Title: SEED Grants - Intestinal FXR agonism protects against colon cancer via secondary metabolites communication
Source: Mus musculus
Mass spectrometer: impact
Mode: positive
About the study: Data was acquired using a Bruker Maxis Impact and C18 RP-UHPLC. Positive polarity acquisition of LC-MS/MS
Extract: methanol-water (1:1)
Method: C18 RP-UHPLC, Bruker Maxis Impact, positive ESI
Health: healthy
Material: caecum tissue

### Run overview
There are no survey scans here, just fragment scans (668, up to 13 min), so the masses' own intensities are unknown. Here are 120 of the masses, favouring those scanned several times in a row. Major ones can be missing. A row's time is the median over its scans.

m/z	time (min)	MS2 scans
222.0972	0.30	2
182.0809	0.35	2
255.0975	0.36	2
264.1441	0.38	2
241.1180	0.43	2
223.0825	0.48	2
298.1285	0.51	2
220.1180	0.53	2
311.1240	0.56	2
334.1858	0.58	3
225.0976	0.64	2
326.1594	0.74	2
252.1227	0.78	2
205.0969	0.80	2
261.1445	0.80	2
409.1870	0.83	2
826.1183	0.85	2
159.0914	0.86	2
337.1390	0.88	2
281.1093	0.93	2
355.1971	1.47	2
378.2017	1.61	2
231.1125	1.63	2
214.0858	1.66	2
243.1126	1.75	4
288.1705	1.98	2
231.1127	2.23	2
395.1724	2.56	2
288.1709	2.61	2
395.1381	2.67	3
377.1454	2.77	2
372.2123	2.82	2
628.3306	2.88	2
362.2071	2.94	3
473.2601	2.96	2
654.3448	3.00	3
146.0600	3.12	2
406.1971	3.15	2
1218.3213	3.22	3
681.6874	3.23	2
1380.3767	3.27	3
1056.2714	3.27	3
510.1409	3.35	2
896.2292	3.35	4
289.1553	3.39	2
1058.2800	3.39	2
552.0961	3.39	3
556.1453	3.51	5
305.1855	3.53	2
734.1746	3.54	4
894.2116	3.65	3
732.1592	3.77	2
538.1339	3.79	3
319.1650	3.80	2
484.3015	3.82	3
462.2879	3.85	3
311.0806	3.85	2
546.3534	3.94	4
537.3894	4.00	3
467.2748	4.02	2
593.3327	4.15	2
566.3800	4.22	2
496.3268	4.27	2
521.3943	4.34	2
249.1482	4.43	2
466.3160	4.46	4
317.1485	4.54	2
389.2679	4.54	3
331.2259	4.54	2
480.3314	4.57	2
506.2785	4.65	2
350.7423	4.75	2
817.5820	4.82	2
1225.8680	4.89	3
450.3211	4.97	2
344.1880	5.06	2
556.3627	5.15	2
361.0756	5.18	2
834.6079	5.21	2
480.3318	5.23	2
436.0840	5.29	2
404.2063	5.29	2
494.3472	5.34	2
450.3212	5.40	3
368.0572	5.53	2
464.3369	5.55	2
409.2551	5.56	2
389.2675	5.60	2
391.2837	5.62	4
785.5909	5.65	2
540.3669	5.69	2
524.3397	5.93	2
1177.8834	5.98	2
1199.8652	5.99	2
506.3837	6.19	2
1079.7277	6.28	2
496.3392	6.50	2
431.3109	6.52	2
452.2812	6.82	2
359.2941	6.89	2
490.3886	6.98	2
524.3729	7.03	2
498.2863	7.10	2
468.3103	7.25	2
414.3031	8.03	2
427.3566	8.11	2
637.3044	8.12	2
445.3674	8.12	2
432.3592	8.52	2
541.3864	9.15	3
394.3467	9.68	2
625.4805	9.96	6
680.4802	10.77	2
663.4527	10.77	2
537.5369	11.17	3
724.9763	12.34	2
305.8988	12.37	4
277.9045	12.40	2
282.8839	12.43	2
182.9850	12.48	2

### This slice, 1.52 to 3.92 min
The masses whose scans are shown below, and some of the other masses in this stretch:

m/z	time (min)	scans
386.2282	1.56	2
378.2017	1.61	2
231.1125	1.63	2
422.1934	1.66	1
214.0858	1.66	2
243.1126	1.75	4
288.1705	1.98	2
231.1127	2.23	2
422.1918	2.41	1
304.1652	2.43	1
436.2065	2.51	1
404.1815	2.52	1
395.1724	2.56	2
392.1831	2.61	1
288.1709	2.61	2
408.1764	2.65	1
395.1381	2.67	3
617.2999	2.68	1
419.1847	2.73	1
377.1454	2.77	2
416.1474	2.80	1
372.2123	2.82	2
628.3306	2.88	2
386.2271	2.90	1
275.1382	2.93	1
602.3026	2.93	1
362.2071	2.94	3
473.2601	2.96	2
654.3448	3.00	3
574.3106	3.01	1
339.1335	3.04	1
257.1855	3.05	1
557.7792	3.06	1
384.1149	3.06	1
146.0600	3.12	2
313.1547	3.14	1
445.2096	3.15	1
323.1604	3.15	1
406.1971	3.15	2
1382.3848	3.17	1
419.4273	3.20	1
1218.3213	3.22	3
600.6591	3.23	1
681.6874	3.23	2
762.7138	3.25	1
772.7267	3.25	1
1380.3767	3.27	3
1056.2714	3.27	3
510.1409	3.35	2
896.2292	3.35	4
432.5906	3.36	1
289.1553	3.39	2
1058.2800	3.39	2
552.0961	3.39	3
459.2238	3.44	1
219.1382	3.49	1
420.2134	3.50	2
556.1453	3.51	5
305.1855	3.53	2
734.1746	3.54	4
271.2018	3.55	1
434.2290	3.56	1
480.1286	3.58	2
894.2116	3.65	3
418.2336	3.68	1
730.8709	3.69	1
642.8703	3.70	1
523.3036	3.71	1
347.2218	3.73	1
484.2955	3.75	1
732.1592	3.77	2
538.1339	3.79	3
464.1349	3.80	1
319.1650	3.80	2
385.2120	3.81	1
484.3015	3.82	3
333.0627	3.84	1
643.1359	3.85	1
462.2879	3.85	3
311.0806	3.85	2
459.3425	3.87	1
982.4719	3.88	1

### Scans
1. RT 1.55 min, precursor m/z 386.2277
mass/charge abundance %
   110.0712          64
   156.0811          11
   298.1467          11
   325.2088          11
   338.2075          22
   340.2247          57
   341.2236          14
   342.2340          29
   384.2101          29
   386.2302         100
Low-mass fragments fit 110.0712 C5H8N3+.

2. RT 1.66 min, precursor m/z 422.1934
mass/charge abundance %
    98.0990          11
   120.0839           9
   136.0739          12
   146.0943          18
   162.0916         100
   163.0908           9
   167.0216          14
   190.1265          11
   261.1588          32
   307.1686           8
Ion formula probably C23H29NNaO5+.
Peak formulas, by exact mass:
m/z 307.1686 C21H23O2+
m/z 167.0216 C7H5NO4+•
m/z 162.0916 C10H12NO+
m/z 146.0943 C8H13NNa+
m/z 136.0739 C6H11NNaO+

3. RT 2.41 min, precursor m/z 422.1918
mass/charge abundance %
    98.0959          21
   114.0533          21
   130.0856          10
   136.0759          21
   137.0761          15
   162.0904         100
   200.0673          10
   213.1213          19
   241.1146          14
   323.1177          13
Low-mass fragments fit 136.0759 C8H10NO+, 130.0856 C6H12NO2+, 98.0959 C6H12N+.

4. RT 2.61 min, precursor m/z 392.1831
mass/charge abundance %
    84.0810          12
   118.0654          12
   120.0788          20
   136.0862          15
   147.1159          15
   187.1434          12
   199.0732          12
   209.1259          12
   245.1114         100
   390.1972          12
Low-mass fragments fit 136.0862 C7H10N3+, 118.0654 C8H8N+, 84.0810 C5H10N+.

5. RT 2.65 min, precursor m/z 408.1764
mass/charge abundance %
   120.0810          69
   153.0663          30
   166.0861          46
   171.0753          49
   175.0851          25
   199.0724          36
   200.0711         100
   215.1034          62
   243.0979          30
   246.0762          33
Low-mass fragments fit 166.0861 C9H12NO2+, 120.0810 C8H10N+.

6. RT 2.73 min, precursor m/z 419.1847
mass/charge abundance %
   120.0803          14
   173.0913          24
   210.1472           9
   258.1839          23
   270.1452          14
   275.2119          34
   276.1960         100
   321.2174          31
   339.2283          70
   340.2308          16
Mass differences fit SO3 to 339.2283. Low-mass fragments fit 173.0913 C7H13N2O3+, 120.0803 C8H10N+.

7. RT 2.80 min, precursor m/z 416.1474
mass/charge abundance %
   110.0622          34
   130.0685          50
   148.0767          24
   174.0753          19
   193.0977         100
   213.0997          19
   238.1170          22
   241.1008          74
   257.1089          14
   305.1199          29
Unknown.

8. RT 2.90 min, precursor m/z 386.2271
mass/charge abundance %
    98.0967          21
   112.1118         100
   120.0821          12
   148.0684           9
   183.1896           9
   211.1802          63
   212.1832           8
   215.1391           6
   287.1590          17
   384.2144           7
Low-mass fragments fit 112.1118 C7H14N+, 98.0967 C6H12N+.

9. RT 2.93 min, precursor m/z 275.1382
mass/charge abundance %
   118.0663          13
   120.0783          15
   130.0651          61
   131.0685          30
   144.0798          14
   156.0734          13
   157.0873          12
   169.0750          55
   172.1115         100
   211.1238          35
Likely formula C15H18N2O3 ([M+H]+, ion C15H19N2O3+). A better scan would help confirm this.
Peak formulas, by exact mass:
m/z 172.1115 C12H14N+
m/z 169.0750 C11H9N2+
m/z 144.0798 C10H10N+
m/z 130.0651 C9H8N+

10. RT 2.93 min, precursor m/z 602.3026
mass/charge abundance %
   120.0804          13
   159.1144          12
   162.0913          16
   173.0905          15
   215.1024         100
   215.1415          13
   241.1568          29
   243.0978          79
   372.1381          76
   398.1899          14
Low-mass fragments fit 120.0804 C8H10N+.

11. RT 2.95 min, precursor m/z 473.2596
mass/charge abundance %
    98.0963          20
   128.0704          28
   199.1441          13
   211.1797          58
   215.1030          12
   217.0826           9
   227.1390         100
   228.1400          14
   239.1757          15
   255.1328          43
Low-mass fragments fit 128.0704 C6H10NO2+, 98.0963 C6H12N+.

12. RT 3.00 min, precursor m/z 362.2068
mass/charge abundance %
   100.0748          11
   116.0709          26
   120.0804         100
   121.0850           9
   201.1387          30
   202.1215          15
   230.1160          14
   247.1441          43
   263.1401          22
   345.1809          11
Tentatively Val-Phe-Pro, CC(C)C(N)C(=O)NC(Cc1ccccc1)C(=O)N1CCCC1C(=O)O or a related isomer (C19H27N3O4, [M+H]+).
Possible structures for C19H27N3O4 [M+H]+ (probability):
Val-Phe-Pro, CC(C)C(N)C(=O)NC(Cc1ccccc1)C(=O)N1CCCC1C(=O)O, p=7%
Phe-Val-Pro, CC(C)C(NC(=O)C(N)Cc1ccccc1)C(=O)N1CCCC1C(=O)O, p=5%
none of these, p=88%
Peak formulas, by exact mass:
m/z 345.1809 C19H25N2O4+ (loss of NH3)
m/z 247.1441 C14H19N2O2+
m/z 202.1215 C13H16NO+
m/z 201.1387 C13H17N2+
m/z 120.0804 C8H10N+
m/z 116.0709 C5H10NO2+
m/z 100.0748 C5H10NO+

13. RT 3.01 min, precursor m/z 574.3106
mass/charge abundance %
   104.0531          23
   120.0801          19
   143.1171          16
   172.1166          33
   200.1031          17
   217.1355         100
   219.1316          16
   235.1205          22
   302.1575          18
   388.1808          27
Low-mass fragments fit 143.1171 C7H15N2O+, 120.0801 C8H10N+.

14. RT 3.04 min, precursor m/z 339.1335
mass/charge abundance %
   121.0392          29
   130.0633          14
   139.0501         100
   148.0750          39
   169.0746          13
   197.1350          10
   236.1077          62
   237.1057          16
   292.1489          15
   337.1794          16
Ion formula probably C19H19N2O4+.
Peak formulas, by exact mass:
m/z 148.0750 C9H10NO+
m/z 139.0501 C6H7N2O2+
m/z 121.0392 C6H5N2O+

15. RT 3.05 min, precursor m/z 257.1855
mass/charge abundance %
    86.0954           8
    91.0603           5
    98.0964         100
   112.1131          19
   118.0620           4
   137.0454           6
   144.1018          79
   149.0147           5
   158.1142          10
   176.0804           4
Likely formula C13H24N2O3 ([M+H]+, ion C13H25N2O3+). Likely class: Carboxylic acids and derivatives.
Peak formulas, by exact mass:
m/z 144.1018 C7H14NO2+
m/z 98.0964 C6H12N+
m/z 86.0954 C5H12N+

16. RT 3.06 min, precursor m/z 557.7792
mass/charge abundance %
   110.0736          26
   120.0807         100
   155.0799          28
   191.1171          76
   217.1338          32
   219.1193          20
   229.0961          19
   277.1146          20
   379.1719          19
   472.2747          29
Low-mass fragments fit 120.0807 C8H10N+.

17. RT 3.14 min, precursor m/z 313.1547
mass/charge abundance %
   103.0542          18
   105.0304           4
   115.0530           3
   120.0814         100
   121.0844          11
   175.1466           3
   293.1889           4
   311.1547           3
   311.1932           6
Likely Phe-Phe, NC(Cc1ccccc1)C(=O)NC(Cc1ccccc1)C(=O)O or a close isomer (C18H20N2O3, [M+H]+). A better scan would help confirm this.
Peak formulas, by exact mass:
m/z 120.0814 C8H10N+
m/z 103.0542 C8H7+

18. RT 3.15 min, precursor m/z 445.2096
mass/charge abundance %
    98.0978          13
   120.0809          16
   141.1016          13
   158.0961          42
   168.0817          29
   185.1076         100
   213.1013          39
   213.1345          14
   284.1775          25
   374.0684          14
Ion formula probably C25H30N2NaO4+. Another ion of the same compound would help confirm this.
Peak formulas, by exact mass:
m/z 284.1775 C19H24O2+•
m/z 213.1013 C13H13N2O+
m/z 185.1076 C12H13N2+
m/z 158.0961 C11H12N+
m/z 141.1016 C7H13N2O+
m/z 120.0809 C8H10N+

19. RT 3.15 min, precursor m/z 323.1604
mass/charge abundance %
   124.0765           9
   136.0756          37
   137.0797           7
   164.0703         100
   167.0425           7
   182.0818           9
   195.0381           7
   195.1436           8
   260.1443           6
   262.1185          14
Ion formula probably C16H23N2O5+.
Peak formulas, by exact mass:
m/z 262.1185 C15H18O4+•
m/z 164.0703 C9H10NO2+
m/z 136.0756 C8H10NO+

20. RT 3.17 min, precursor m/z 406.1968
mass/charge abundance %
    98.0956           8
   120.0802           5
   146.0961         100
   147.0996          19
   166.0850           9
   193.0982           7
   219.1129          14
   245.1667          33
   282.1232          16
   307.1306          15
Ion formula probably C20H28N3O6+.
Peak formulas, by exact mass:
m/z 307.1306 C18H17N3O2+•
m/z 219.1129 C12H15N2O2+
m/z 166.0850 C9H12NO2+
m/z 146.0961 C10H12N+
m/z 120.0802 C8H10N+
m/z 98.0956 C6H12N+

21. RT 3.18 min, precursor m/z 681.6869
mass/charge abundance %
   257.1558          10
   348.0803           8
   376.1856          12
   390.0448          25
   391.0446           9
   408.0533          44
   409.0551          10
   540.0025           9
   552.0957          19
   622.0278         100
No confident match or formula.

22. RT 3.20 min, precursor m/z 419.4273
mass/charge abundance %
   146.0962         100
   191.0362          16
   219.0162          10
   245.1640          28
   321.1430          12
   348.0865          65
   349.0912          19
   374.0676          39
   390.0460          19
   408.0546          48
Low-mass fragments fit 146.0962 C10H12N+.

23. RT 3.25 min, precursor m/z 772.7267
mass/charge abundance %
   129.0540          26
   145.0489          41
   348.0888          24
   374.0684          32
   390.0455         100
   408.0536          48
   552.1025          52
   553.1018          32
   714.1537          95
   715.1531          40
Low-mass fragments fit 129.0540 C6H9O3+.

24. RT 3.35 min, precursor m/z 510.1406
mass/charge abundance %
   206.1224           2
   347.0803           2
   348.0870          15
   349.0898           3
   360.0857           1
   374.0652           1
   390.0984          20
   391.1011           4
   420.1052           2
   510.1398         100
Likely formula C26H23NO10 ([M+H]+, ion C26H24NO10+).

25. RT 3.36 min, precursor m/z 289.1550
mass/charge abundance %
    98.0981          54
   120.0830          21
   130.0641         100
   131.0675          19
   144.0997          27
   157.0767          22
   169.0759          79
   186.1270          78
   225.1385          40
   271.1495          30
Likely formula C16H20N2O3 ([M+H]+, ion C16H21N2O3+). A better scan would help confirm this.
Possible structures for C16H20N2O3 [M+H]+ (probability):
2-[(2-indol-1-ylacetyl)amino]-4-methylpentanoic acid, CC(C)CC(NC(=O)Cn1ccc2ccccc21)C(=O)O, p=13%
Indole-3-acetyl-L-leucine, CC(C)CC(NC(=O)Cc1c[nH]c2ccccc12)C(=O)O, p=4%
2-(3-indol-1-ylpropanoylamino)-3-methylbutanoic acid, CC(C)C(NC(=O)CCn1ccc2ccccc21)C(=O)O, p=3%
N-(2-methylbutanoyl)-tryptophan, CCC(C)C(=O)NC(Cc1c[nH]c2ccccc12)C(=O)O, p=3%
none of these, p=77%
Peak formulas, by exact mass:
m/z 225.1385 C15H17N2+ (loss of CH2O2 + H2O)
m/z 186.1270 C13H16N+
m/z 169.0759 C11H9N2+
m/z 157.0767 C10H9N2+
m/z 130.0641 C9H8N+

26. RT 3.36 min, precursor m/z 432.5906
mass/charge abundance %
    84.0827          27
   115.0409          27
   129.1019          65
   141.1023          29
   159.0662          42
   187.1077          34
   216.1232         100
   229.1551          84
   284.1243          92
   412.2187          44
Low-mass fragments fit 159.0662 C8H7N4+, 141.1023 C7H13N2O+, 129.1019 C6H13N2O+.

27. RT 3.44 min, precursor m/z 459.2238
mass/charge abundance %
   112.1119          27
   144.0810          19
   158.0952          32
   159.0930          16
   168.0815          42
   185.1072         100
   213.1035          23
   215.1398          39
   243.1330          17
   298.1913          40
Ion formula probably C23H31N4O6+.
Peak formulas, by exact mass:
m/z 298.1913 C18H24N3O+
m/z 243.1330 C11H19N2O4+
m/z 185.1072 C12H13N2+
m/z 158.0952 C11H12N+
m/z 144.0810 C10H10N+
m/z 112.1119 C7H14N+

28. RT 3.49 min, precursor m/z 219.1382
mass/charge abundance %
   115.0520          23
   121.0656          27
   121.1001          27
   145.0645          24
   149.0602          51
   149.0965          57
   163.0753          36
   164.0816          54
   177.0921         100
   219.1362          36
Ion formula probably C14H19O2+.

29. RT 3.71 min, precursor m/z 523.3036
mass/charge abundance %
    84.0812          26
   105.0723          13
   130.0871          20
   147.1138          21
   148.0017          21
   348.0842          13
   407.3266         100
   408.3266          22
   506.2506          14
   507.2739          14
Unknown.

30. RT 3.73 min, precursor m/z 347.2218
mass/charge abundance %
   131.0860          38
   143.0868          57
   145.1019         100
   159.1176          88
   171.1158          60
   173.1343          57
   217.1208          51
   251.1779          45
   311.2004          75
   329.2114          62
Composition C21H31O4+; not identified further.

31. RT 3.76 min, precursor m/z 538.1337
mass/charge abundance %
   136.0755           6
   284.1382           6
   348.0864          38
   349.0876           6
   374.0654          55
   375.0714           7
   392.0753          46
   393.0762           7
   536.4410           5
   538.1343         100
Mass differences fit C6H10O4 to 392.0753. Low-mass fragments fit 136.0755 C8H10NO+.

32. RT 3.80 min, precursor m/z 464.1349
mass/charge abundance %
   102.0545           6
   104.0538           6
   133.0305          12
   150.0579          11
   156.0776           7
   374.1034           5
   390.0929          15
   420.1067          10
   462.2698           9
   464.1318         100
Low-mass fragments fit 102.0545 C4H8NO2+.

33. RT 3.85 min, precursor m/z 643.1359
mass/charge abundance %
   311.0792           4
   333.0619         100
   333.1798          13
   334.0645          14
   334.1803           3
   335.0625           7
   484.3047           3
Ion formula probably C24H28N8NaO8S2+.

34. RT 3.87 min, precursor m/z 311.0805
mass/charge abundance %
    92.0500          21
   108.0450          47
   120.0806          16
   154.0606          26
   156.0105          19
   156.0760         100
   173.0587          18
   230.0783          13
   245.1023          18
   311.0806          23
Tentatively Sulfadimethoxine, COc1cc(NS(=O)(=O)c2ccc(N)cc2)nc(OC)n1 (C12H14N4O4S, [M+H]+).
Possible structures for C12H14N4O4S [M+H]+ (probability):
Sulfadimethoxine, COc1cc(NS(=O)(=O)c2ccc(N)cc2)nc(OC)n1, p=59%
Sulfadoxine, COc1ncnc(NS(=O)(=O)c2ccc(N)cc2)c1OC, p=16%
sulphamoprine, COc1cc(OC)nc(NS(=O)(=O)c2ccc(N)cc2)n1, p=14%
none of these, p=11%
Peak formulas, by exact mass:
m/z 311.0806 C12H15N4O4S+ precursor
m/z 245.1023 C12H13N4O2+ (loss of H2O2S)
m/z 156.0760 C6H10N3O2+
m/z 156.0105 C6H6NO2S+
m/z 154.0606 C6H8N3O2+
m/z 120.0806 C8H10N+
m/z 108.0450 C6H6NO+
m/z 92.0500 C6H6N+

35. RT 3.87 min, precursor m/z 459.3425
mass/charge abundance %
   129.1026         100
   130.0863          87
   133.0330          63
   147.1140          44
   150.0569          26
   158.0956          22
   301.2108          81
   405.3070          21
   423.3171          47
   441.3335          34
Likely formula C24H46N2O6 ([M+H]+, ion C24H47N2O6+).
Peak formulas, by exact mass:
m/z 301.2108 C15H29N2O4+
m/z 158.0956 C11H12N+
m/z 130.0863 C6H12NO2+
m/z 129.1026 C6H13N2O+

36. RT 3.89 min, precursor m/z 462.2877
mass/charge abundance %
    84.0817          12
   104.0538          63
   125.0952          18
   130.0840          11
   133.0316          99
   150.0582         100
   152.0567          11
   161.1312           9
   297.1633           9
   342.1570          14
Ion formula probably C23H44NO6S+. A better scan would help confirm this.
Peak formulas, by exact mass:
m/z 161.1312 C12H17+
m/z 150.0582 C5H12NO2S+
m/z 133.0316 C5H9O2S+
m/z 125.0952 C8H13O+

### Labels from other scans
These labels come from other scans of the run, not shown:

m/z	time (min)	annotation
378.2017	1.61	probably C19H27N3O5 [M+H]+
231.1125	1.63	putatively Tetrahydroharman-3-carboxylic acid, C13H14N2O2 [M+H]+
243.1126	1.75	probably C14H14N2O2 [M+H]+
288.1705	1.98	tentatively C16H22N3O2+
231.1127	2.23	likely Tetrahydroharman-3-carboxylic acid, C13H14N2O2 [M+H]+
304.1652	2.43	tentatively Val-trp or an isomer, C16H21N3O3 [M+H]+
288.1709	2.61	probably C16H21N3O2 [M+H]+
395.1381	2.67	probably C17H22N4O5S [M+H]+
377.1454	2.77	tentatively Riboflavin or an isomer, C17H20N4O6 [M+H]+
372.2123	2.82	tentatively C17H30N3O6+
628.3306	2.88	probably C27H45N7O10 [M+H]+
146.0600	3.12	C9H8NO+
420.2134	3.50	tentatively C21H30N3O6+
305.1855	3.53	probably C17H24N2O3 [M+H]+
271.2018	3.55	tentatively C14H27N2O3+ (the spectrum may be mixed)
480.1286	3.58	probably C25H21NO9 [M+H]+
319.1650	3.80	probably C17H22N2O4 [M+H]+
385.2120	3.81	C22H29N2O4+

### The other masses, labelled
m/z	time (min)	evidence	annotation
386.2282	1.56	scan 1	not assigned
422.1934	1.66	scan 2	tentatively C23H29NNaO5+
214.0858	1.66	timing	probably [M+H-NH3]+ of the molecule that gives 231.1125 (putatively Tetrahydroharman-3-carboxylic acid)
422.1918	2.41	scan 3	not assigned
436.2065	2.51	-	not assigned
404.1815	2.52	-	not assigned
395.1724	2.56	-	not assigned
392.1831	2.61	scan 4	not assigned
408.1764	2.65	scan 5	not assigned
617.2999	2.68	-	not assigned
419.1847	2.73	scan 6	not assigned
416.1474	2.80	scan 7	not assigned
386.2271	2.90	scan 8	not assigned
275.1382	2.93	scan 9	probably C15H18N2O3 [M+H]+
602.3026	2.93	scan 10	not assigned
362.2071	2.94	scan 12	tentatively Val-Phe-Pro or an isomer, C19H27N3O4 [M+H]+
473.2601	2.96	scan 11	not assigned
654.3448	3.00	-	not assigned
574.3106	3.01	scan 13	not assigned
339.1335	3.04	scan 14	tentatively C19H19N2O4+
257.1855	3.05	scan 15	probably C13H24N2O3 [M+H]+
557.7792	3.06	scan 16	not assigned
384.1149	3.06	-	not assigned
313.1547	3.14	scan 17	likely Phe-Phe or an isomer, C18H20N2O3 [M+H]+
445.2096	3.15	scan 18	tentatively C25H30N2NaO4+
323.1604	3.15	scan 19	tentatively C16H23N2O5+
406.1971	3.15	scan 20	tentatively C20H28N3O6+
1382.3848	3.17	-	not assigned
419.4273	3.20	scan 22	not assigned
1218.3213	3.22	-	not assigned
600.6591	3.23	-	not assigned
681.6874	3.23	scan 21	not assigned
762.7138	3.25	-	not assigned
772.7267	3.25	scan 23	not assigned
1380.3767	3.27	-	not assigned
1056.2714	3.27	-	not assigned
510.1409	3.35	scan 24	probably C26H23NO10 [M+H]+
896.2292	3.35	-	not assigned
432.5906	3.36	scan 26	not assigned
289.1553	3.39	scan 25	probably C16H20N2O3 [M+H]+
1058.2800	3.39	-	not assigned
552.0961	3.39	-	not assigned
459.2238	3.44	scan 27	tentatively C23H31N4O6+
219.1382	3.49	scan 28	tentatively C14H19O2+
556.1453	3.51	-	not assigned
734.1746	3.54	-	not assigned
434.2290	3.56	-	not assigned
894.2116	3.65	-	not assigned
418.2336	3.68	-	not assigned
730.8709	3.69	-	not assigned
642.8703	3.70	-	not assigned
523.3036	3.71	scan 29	not assigned
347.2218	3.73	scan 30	probably C21H31O4+
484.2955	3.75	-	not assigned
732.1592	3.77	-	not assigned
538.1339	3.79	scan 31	not assigned
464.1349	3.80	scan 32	not assigned
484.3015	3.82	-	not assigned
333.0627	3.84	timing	probably [M+Na]+ of the molecule that gives 311.0806 (tentatively Sulfadimethoxine), often an added standard
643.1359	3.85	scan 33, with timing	probably [2M+Na]+ of the molecule that gives 311.0806 (tentatively Sulfadimethoxine), often an added standard
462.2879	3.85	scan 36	tentatively C23H44NO6S+
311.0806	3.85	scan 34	tentatively Sulfadimethoxine, C12H14N4O4S [M+H]+, often an added standard
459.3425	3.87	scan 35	probably C24H46N2O6 [M+H]+
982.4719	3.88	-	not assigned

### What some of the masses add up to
- At 1.63 min, 2 masses probably come from one molecule, putatively Tetrahydroharman-3-carboxylic acid (C13H14N2O2): 231.1125 [M+H]+ and 214.0858 [M+H-NH3]+.
- At 3.85 min, 3 masses probably come from one molecule, tentatively Sulfadimethoxine (C12H14N4O4S), often an added standard: 311.0806 [M+H]+, 333.0627 [M+Na]+ and 643.1359 [2M+Na]+.